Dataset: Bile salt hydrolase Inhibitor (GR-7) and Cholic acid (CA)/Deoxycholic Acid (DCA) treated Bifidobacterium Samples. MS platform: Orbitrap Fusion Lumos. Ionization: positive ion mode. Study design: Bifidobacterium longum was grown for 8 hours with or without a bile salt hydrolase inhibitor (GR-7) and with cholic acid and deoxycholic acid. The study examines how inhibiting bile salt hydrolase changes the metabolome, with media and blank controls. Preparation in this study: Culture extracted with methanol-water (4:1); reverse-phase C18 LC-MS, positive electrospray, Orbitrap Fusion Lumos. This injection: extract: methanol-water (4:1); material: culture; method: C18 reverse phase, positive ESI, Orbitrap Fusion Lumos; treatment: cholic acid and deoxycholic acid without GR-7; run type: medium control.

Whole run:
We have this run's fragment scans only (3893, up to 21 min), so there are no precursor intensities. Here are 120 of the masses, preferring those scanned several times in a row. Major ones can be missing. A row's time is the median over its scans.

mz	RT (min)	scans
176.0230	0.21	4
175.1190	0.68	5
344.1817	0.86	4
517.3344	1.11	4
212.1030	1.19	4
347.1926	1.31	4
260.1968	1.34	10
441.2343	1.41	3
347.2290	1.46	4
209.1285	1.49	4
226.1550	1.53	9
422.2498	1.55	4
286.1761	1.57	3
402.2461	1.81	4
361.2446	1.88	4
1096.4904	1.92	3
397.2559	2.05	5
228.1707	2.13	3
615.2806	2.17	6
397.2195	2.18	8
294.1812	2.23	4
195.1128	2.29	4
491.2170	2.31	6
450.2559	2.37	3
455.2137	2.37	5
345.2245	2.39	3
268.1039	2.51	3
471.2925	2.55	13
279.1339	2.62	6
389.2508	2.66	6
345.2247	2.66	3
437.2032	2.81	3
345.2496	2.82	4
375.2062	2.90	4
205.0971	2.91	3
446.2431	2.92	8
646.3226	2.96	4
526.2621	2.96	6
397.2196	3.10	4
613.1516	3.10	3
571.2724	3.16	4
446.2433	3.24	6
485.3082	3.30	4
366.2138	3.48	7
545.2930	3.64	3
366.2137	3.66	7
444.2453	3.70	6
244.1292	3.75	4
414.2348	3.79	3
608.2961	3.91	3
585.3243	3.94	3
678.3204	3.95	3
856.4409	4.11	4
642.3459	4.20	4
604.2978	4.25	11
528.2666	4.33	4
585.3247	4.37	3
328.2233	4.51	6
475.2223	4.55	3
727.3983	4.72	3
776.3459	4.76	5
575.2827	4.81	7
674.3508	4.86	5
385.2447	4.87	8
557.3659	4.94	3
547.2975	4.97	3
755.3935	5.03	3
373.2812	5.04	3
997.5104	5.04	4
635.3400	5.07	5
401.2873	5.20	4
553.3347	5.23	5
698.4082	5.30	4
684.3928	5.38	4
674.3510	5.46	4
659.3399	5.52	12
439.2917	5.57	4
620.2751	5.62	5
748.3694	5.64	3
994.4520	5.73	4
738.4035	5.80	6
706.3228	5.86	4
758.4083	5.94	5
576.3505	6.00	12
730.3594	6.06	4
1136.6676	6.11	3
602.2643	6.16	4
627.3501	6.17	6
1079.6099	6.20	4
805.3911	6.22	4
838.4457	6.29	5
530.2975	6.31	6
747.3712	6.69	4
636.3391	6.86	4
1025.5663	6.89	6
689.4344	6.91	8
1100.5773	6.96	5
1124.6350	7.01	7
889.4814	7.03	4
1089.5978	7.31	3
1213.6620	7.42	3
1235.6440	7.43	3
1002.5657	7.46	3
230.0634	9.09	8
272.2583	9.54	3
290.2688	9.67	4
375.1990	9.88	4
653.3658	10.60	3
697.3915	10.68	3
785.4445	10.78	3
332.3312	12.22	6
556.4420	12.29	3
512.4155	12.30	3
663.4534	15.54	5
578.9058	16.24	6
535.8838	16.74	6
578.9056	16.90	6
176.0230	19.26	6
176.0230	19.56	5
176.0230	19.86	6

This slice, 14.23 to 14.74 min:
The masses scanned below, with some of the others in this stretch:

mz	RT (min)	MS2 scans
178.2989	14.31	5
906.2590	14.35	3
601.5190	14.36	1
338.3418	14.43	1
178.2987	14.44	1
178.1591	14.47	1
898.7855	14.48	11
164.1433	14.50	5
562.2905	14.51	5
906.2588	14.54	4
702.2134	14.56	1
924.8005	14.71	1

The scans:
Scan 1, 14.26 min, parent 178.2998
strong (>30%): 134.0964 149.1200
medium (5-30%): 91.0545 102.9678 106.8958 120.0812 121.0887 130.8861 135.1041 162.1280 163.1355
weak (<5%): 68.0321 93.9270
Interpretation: No annotation.

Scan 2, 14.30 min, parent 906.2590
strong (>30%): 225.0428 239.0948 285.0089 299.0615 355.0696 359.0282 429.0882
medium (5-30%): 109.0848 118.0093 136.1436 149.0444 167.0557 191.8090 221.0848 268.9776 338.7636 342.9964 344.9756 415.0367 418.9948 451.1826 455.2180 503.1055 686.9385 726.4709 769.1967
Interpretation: Likely siloxane background ion.

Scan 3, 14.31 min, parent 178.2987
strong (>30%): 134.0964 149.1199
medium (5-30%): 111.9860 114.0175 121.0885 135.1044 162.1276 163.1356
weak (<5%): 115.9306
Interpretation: Not annotated.

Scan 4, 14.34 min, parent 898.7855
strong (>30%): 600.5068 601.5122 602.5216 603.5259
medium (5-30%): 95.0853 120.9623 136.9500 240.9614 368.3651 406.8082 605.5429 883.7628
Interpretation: Ion formula C57H104NO6+; adduct and structure open.

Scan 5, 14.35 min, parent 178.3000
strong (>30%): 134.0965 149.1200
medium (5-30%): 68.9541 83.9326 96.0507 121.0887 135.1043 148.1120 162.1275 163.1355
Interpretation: No confident match or formula.

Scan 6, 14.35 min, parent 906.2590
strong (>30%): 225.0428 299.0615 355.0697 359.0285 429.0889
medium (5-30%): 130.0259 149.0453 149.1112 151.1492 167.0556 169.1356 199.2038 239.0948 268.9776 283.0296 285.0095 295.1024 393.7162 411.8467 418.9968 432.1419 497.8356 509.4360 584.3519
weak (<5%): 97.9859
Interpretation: Likely siloxane background ion.

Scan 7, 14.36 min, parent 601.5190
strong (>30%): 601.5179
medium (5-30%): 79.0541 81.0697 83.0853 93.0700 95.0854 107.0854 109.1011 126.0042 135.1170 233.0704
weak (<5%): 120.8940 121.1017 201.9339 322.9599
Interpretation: Tentative composition C39H69O4+. This scan alone may not settle the call.
Fragment ions:
  79.0541 = C6H7+
  81.0697 = C6H9+
  83.0853 = C6H11+
  93.0700 = C7H9+
  95.0854 = C7H11+
  107.0854 = C8H11+
  109.1011 = C8H13+
  121.1017 = C9H13+
  135.1170 = C10H15+
  601.5179 = C39H69O4+ precursor

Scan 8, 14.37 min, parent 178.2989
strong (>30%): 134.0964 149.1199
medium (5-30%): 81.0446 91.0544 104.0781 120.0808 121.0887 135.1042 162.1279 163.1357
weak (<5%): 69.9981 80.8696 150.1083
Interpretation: No confident match or formula.

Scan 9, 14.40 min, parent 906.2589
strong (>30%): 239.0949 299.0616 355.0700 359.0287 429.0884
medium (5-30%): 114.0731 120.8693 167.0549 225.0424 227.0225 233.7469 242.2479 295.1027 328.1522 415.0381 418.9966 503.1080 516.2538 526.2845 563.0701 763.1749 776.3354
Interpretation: Likely siloxane background ion.

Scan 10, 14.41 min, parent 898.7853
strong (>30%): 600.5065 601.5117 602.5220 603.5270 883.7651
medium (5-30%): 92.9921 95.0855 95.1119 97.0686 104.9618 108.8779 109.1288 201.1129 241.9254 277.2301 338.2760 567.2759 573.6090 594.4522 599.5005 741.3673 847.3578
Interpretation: Ion formula C57H104NO6+; adduct and structure open.

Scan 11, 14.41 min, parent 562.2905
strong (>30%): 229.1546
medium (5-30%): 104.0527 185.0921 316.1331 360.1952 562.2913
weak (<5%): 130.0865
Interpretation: Likely formula C24H43N5O8S ([M+H]+, ion C24H44N5O8S+). This scan alone may not settle the call.
Fragment ions:
  104.0527 = C4H10NS+
  130.0865 = C6H12NO2+
  185.0921 = C8H13N2O3+
  229.1546 = C11H21N2O3+
  316.1331 = C13H22N3O4S+
  360.1952 = C16H30N3O4S+
  562.2913 = C24H44N5O8S+ precursor

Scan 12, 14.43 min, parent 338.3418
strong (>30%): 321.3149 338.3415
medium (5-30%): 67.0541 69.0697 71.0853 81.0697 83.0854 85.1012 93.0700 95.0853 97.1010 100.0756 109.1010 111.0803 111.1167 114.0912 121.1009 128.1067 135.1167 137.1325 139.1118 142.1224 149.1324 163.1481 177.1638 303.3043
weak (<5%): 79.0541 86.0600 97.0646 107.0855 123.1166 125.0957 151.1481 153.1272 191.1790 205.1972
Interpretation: Lipid FA 22:1 amide (C22H43NO, [M+H]+), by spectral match. The chain is known only by its carbons and double bonds.
Fragment ions:
  67.0541 = C5H7+
  69.0697 = C5H9+
  71.0853 = C5H11+
  81.0697 = C6H9+
  83.0854 = C6H11+
  85.1012 = C6H13+
  86.0600 = C4H8NO+
  93.0700 = C7H9+
  95.0853 = C7H11+
  97.0646 = C6H9O+
  97.1010 = C7H13+
  100.0756 = C5H10NO+
  107.0855 = C8H11+
  109.1010 = C8H13+
  111.0803 = C7H11O+
  111.1167 = C8H15+
  114.0912 = C6H12NO+
  121.1009 = C9H13+
  123.1166 = C9H15+
  125.0957 = C8H13O+
  128.1067 = C7H14NO+
  135.1167 = C10H15+
  137.1325 = C10H17+
  139.1118 = C9H15O+
  142.1224 = C8H16NO+
  149.1324 = C11H17+
  151.1481 = C11H19+
  153.1272 = C10H17O+
  163.1481 = C12H19+
  177.1638 = C13H21+
  303.3043 = C22H39+ (H2O + NH3 lost)
  321.3149 = C22H41O+ (NH3 lost)
  338.3415 = C22H44NO+ precursor

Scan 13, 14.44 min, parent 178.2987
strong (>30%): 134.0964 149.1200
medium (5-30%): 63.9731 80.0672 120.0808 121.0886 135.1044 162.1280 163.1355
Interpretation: Unassigned.

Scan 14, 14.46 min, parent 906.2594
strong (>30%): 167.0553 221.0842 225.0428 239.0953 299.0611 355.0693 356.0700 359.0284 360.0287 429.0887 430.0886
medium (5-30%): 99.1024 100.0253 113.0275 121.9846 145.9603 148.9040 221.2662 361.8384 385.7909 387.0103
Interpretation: Likely siloxane background ion. This scan alone may not settle the call.

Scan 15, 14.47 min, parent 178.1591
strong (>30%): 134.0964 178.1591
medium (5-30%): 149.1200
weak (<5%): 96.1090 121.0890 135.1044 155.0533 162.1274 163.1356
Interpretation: Likely formula C12H19N ([M+H]+, ion C12H20N+).
Fragment ions:
  134.0964 = C9H12N+ (C3H8 lost)
  135.1044 = C9H13N+•
  149.1200 = C10H15N+•
  162.1274 = C11H16N+ (CH4 lost)
  163.1356 = C11H17N+•
  178.1591 = C12H20N+ precursor

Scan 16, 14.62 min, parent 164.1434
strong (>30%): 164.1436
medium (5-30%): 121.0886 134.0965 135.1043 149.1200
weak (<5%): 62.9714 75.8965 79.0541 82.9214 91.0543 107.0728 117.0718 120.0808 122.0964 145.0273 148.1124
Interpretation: Likely formula C11H17N ([M+H]+, ion C11H18N+).
Fragment ions:
  79.0541 = C6H7+ (C5H11N lost)
  91.0543 = C7H7+ (C4H11N lost)
  120.0808 = C8H10N+ (C3H8 lost)
  121.0886 = C8H11N+•
  122.0964 = C8H12N+ (C3H6 lost)
  134.0965 = C9H12N+ (C2H6 lost)
  135.1043 = C9H13N+•
  148.1124 = C10H14N+ (CH4 lost)
  149.1200 = C10H15N+•
  164.1436 = C11H18N+ precursor

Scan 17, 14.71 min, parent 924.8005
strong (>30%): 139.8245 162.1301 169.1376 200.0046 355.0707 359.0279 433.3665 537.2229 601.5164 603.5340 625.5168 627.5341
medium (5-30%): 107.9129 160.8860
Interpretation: Lipid: TG 56:6 (C59H102O6, [M+NH4]+).
Fragment ions:
  433.3665 = C28H49O3+
  603.5340 = C39H71O4+
  625.5168 = C41H69O4+
  627.5341 = C41H71O4+

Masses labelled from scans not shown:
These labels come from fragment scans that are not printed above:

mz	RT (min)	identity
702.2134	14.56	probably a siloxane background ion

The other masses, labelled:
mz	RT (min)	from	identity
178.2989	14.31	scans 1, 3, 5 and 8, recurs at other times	unlabelled (perhaps background, or a peak's tail)
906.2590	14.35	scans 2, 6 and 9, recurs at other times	probably a siloxane background ion (perhaps background, or a peak's tail)
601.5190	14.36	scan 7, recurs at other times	tentatively C39H69O4+ (perhaps background, or a peak's tail)
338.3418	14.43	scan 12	putatively FA 22:1 amide, C22H43NO [M+H]+, usually a lab contaminant
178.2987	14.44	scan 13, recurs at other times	unlabelled (perhaps background, or a peak's tail)
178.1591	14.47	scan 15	probably C12H19N [M+H]+
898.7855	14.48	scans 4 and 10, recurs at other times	probably C57H104NO6+ (perhaps background, or a peak's tail)
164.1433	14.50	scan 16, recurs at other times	probably C11H17N [M+H]+ (perhaps background, or a peak's tail)
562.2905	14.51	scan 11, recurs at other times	probably C24H43N5O8S [M+H]+ (perhaps background, or a peak's tail)
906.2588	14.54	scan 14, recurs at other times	probably a siloxane background ion (perhaps background, or a peak's tail)
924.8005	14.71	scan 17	TG 56:6, C59H102O6 [M+NH4]+